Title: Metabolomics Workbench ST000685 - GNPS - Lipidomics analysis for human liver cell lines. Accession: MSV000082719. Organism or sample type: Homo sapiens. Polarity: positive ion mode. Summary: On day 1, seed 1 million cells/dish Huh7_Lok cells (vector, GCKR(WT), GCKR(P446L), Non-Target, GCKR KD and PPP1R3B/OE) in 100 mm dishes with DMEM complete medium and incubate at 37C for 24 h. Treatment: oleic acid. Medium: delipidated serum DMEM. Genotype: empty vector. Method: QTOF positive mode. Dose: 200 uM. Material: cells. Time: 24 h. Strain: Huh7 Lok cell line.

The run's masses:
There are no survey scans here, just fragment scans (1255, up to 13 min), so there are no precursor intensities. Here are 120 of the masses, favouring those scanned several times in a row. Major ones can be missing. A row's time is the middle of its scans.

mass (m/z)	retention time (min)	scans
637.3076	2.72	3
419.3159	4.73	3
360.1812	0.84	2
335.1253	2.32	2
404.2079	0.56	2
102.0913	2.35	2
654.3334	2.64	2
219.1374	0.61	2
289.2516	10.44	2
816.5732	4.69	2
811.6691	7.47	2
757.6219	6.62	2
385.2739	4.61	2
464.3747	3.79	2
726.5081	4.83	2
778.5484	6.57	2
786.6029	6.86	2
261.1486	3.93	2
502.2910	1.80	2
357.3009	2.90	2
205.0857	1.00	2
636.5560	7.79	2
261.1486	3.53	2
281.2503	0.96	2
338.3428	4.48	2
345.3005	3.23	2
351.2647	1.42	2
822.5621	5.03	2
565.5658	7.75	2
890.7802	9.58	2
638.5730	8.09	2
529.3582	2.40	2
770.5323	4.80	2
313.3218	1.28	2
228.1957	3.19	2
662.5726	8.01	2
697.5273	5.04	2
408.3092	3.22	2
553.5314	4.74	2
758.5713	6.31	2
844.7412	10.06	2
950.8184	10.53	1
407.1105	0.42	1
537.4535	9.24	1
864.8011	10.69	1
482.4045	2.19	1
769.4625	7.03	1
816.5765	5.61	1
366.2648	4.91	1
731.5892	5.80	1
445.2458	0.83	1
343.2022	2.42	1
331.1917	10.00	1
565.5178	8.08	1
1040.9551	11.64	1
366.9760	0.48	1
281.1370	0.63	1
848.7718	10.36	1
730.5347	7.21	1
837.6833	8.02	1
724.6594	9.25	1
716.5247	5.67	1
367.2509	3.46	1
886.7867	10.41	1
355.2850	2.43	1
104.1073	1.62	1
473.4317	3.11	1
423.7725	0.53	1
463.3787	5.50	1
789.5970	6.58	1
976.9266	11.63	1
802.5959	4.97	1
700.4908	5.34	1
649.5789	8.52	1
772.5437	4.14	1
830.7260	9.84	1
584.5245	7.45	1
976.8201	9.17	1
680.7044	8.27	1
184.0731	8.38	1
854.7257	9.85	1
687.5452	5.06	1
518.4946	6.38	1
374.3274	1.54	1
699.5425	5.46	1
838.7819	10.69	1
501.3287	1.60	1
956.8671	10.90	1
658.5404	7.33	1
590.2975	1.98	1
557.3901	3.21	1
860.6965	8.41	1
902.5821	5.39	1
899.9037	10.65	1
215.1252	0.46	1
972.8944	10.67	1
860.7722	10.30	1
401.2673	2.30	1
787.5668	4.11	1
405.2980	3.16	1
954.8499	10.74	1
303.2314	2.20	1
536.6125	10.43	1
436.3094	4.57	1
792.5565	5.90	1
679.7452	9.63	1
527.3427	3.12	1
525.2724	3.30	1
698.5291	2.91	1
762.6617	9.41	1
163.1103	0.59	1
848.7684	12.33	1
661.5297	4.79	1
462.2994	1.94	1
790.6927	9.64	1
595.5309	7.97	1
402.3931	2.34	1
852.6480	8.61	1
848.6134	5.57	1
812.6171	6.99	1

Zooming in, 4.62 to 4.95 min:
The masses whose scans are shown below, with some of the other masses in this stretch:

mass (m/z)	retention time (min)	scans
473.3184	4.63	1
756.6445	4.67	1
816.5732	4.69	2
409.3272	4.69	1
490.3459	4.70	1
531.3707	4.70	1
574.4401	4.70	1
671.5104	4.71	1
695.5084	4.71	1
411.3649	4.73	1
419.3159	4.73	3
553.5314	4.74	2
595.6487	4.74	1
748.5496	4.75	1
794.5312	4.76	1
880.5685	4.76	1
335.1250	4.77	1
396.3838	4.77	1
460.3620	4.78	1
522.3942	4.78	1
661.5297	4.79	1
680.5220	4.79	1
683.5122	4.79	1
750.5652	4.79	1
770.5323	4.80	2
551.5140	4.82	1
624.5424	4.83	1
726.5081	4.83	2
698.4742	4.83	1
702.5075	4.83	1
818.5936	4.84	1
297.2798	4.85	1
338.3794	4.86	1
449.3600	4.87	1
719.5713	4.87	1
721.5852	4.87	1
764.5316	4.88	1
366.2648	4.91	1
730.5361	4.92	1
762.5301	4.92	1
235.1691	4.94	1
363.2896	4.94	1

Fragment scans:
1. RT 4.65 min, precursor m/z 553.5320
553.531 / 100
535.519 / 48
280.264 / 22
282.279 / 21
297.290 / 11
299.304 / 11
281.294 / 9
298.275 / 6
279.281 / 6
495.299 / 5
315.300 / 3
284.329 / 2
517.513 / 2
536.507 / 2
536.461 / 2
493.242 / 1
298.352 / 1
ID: C34H69N2O3+; most likely C34H68N2O3 as [M+H]+. No structure assigned. (p = 0.96). Class: Fatty Acyls.
Ranked candidates for C34H68N2O3 [M+H]+: CCCCCCCCCCCCCCCC(=O)NCCNC(=O)CCCCCCCCCCCCCCCO (in silico): 13% | CCCCCCCCCCCCCCCC(=O)NCCNC(=O)CC(O)CCCCCCCCCCCCC (in silico): 4% | something else: 83%
Annotated peaks: 553.531 = C34H69N2O3+ precursor | 536.507 = C34H66NO3+ loss of NH3 | 535.519 = C34H67N2O2+ loss of H2O | 315.300 = C18H39N2O2+ | 299.304 = C18H39N2O+ | 298.275 = C18H36NO2+ | 297.290 = C18H37N2O+ | 284.329 = C19H42N+ | 282.279 = C18H36NO+ | 281.294 = C18H37N2+ | 280.264 = C18H34NO+ | 279.281 = C18H35N2+

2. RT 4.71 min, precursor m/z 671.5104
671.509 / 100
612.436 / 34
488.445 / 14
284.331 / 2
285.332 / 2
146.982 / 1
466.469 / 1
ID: Probably SM 30:0;O2, C35H73N2O6P, as [M+Na]+. (p = 0.84).
Annotated peaks: 671.509 = C35H73N2NaO6P+ precursor | 612.436 = C32H64NNaO6P+ loss of C3H9N | 284.331 = C19H42N+ | 146.982 = C2H5NaO4P+

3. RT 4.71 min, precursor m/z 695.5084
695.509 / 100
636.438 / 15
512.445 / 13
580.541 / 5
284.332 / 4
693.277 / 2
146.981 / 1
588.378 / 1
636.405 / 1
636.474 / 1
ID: Lipid SM 32:2;O2 (C37H73N2O6P, [M+Na]+); chains and positions are not fixed. (p = 0.94).
Annotated peaks: 695.509 = C37H73N2NaO6P+ precursor | 636.438 = C34H64NNaO6P+ loss of C3H9N | 284.332 = C19H42N+ | 146.981 = C2H5NaO4P+

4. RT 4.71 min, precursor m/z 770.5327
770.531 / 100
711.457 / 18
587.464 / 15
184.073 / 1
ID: Tentatively the lipid PS O-34:1 (C40H78NO9P, [M+Na]+). Another ion of the same compound would help confirm this. (p = 0.57).
Annotated peaks: 770.531 = C40H78NNaO9P+ precursor | 711.457 = C37H69NaO9P+ loss of C3H9N

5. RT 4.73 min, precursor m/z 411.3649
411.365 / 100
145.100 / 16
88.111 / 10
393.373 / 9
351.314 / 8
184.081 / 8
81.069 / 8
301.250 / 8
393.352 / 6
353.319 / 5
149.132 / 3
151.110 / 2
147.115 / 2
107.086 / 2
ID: Precursor loses H2O to 393.352. By mass alone: 149.132 C11H17+, 107.086 C8H11+, 88.111 C5H14N+. Formula: undetermined. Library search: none.

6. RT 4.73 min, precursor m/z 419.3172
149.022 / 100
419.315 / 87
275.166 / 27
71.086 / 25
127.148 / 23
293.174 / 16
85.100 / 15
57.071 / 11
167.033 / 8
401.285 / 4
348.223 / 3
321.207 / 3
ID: Likely Diisononyl phthalate, CC(C)CCCCCCOC(=O)c1ccccc1C(=O)OCCCCCCC(C)C or a close isomer (C26H42O4, [M+H]+). (p = 0.76). Class: Benzene and substituted derivatives.
Annotated peaks: 419.315 = C26H43O4+ precursor | 293.174 = C17H25O4+ | 275.166 = C17H23O3+ | 167.033 = C8H7O4+ | 149.022 = C8H5O3+ | 127.148 = C9H19+ | 85.100 = C6H13+ | 71.086 = C5H11+

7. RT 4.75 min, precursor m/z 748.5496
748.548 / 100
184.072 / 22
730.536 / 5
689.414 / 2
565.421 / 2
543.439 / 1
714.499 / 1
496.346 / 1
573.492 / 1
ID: Comes out with scan 4, and the two masses fit one molecule, C40H78NO9P, as [M+Na]+ there and [M+H]+ here. That would make the ion C40H79NO9P+.
Annotated peaks: 748.548 = C40H79NO9P+ precursor | 730.536 = C40H77NO8P+ loss of H2O | 565.421 = C30H62O7P+ | 184.072 = C5H15NO4P+

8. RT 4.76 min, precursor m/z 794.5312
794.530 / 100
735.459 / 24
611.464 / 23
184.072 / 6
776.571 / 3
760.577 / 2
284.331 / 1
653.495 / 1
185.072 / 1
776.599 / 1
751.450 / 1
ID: Probably PC 34:3;O, C42H78NO9P, as [M+Na]+. (p = 0.82).
Annotated peaks: 794.530 = C42H78NNaO9P+ precursor | 735.459 = C39H69NaO9P+ loss of C3H9N | 284.331 = C19H42N+

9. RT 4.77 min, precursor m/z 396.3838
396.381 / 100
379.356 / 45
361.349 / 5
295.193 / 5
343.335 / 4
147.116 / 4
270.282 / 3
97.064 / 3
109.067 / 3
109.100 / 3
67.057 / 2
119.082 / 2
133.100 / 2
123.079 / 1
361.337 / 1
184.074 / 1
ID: Ion formula C25H50NO2+; adduct and structure open. (p = 0.97).
Annotated peaks: 396.381 = C25H50NO2+ precursor | 379.356 = C25H47O2+ loss of NH3 | 343.335 = C25H43+ loss of 2 H2O + NH3 | 147.116 = C11H15+ | 109.100 = C8H13+ | 97.064 = C6H9O+

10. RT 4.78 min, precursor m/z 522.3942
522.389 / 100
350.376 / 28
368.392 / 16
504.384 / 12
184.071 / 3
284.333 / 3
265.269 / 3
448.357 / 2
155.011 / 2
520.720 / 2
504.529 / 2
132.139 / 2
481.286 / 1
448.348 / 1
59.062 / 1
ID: Precursor loses H2O to 504.384. By mass alone: 132.139 C7H18NO+. Formula: undetermined. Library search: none.

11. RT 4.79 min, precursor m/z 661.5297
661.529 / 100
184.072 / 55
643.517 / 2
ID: [M+H]+ of SM 31:1;O2, C36H73N2O6P (rule-based lipid annotation). Sum composition; the individual chains are not resolved.
Annotated peaks: 661.529 = C36H74N2O6P+ precursor | 643.517 = C36H72N2O5P+ loss of H2O | 184.072 = C5H15NO4P+

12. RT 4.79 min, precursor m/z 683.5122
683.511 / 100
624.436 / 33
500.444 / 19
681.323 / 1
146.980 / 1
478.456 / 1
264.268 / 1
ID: Elutes with scan 11, and the two masses fit one molecule, C36H73N2O6P, as [M+H]+ there and [M+Na]+ here. So this ion is probably C36H73N2NaO6P+.
Annotated peaks: 683.511 = C36H73N2NaO6P+ precursor | 624.436 = C33H64NNaO6P+ loss of C3H9N

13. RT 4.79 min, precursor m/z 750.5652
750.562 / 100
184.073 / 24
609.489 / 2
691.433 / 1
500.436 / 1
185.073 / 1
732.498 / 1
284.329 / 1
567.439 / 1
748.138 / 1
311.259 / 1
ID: Ion formula probably C40H81NO9P+. (p = 0.56).
Annotated peaks: 750.562 = C40H81NO9P+ precursor | 184.073 = C5H15NO4P+

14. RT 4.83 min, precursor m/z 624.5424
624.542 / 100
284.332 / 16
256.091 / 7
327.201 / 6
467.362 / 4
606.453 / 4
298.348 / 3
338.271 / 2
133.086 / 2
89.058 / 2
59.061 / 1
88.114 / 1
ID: By mass alone: 89.058 C4H9O2+, 59.061 C2H7N2+. Formula: undetermined. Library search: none.

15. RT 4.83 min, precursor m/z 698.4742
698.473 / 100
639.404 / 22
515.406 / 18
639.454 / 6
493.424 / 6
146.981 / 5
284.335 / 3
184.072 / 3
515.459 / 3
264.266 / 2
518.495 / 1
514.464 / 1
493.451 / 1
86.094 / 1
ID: Ion formula probably C36H70NNaO8P+. (p = 0.89). Class: Glycerophospholipids.
Annotated peaks: 698.473 = C36H70NNaO8P+ precursor | 515.459 = C31H64O3P+ | 146.981 = C2H5NaO4P+

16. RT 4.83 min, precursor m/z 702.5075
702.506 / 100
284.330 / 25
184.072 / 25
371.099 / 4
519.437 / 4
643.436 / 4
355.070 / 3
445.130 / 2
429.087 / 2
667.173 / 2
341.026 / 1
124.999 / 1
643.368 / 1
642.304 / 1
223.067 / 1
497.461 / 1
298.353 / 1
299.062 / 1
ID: C38H73NO8P+; most likely C38H72NO8P as [M+H]+. No structure assigned. (p = 0.76). Class: Glycerophospholipids.
Annotated peaks: 702.506 = C38H73NO8P+ precursor | 643.436 = C35H64O8P+ loss of C3H9N | 519.437 = C33H59O4+ | 284.330 = C19H42N+ | 184.072 = C5H15NO4P+ | 124.999 = C2H6O4P+

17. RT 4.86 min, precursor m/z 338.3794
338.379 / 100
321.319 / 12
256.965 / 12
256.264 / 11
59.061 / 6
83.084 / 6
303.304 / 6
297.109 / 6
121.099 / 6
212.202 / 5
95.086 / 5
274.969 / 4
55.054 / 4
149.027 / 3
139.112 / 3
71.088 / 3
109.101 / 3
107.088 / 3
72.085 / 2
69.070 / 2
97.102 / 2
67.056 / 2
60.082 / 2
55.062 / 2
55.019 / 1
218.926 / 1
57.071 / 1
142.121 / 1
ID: By mass alone: 109.101 C8H13+, 95.086 C7H11+, 69.070 C5H9+, 59.061 C2H7N2+, 57.071 C4H9+, 55.054 C4H7+, 55.019 C3H3O+. Formula: undetermined. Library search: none.

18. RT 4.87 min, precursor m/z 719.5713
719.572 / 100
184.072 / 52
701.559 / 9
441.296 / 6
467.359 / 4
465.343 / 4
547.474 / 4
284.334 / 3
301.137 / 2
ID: C39H80N2O7P+; most likely C39H79N2O7P as [M+H]+. No structure assigned. (p = 0.94).
Annotated peaks: 719.572 = C39H80N2O7P+ precursor | 701.559 = C39H78N2O6P+ loss of H2O | 467.359 = C23H52N2O5P+ | 465.343 = C23H50N2O5P+ | 441.296 = C21H46O7P+ | 184.072 = C5H15NO4P+

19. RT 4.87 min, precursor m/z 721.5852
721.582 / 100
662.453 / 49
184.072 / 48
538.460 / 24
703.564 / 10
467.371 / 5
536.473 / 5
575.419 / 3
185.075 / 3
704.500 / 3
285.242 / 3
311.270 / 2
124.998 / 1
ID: Ion formula probably C39H82N2O7P+. (p = 0.52).
Annotated peaks: 721.582 = C39H82N2O7P+ precursor | 538.460 = C29H65NO5P+ | 285.242 = C17H33O3+ | 184.072 = C5H15NO4P+

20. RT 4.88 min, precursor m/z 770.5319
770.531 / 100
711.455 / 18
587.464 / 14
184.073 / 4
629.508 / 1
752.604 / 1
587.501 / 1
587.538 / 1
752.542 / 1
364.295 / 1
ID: Ion formula probably C40H78NNaO9P+. Another ion of the same compound would help confirm this. (p = 0.74).
Annotated peaks: 770.531 = C40H78NNaO9P+ precursor | 711.455 = C37H69NaO9P+ loss of C3H9N | 629.508 = C38H70NaO5+

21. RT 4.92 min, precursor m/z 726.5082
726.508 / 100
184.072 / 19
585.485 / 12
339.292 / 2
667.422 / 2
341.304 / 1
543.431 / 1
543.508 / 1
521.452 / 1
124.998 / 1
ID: Ion formula C40H73NO8P+; adduct and structure open. (p = 0.90). Class: Glycerophospholipids.
Annotated peaks: 726.508 = C40H73NO8P+ precursor | 585.485 = C38H65O4+ | 341.304 = C21H41O3+ | 339.292 = C24H37N+• | 184.072 = C5H15NO4P+

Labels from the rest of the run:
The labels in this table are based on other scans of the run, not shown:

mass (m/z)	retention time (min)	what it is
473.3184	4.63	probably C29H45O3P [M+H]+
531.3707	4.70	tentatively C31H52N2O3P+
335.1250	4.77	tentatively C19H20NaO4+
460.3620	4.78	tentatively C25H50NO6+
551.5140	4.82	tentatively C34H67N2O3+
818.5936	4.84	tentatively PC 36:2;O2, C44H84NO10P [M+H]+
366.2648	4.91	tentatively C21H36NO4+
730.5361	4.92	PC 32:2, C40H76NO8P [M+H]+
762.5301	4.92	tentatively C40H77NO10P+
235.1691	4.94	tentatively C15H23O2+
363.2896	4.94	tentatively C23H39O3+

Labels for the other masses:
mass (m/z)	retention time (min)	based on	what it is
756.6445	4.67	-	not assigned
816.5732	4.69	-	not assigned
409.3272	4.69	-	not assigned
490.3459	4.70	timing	probably [M+NH4]+ of the molecule that gives 473.3184 (C29H45O3P)
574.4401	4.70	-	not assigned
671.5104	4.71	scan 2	likely SM 30:0;O2, C35H73N2O6P [M+Na]+
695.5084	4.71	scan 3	SM 32:2;O2, C37H73N2O6P [M+Na]+
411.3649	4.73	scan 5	not assigned
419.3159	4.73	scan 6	likely Diisononyl phthalate or an isomer, C26H42O4 [M+H]+, usually a lab contaminant
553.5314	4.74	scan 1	probably C34H68N2O3 [M+H]+
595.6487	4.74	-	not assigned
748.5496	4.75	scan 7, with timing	probably [M+H]+ of the molecule that gives 770.5323 (tentatively PS O-34:1)
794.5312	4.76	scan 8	likely PC 34:3;O, C42H78NO9P [M+Na]+
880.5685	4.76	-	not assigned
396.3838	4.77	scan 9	C25H50NO2+
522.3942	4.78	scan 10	not assigned
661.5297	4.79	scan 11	SM 31:1;O2, C36H73N2O6P [M+H]+
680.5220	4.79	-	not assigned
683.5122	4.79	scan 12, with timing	probably [M+Na]+ of the molecule that gives 661.5297 (SM 31:1;O2)
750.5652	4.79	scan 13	tentatively C40H81NO9P+
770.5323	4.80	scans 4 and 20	tentatively PS O-34:1, C40H78NO9P [M+Na]+
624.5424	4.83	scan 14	not assigned
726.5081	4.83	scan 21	C40H73NO8P+
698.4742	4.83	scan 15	tentatively C36H70NNaO8P+
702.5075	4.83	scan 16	probably C38H72NO8P [M+H]+
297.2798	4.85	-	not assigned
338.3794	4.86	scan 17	not assigned
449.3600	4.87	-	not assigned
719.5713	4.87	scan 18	probably C39H79N2O7P [M+H]+
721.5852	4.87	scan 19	tentatively C39H82N2O7P+
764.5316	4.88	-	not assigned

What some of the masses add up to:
- At 4.63 min, 2 masses probably come from one molecule, C29H45O3P: 473.3184 [M+H]+ and 490.3459 [M+NH4]+.
- At 4.79 min, 2 masses probably come from one molecule, SM 31:1;O2 (C36H73N2O6P): 661.5297 [M+H]+ and 683.5122 [M+Na]+.
- At 4.80 min, 2 masses probably come from one molecule, tentatively PS O-34:1 (C40H78NO9P): 770.5323 [M+Na]+ and 748.5496 [M+H]+.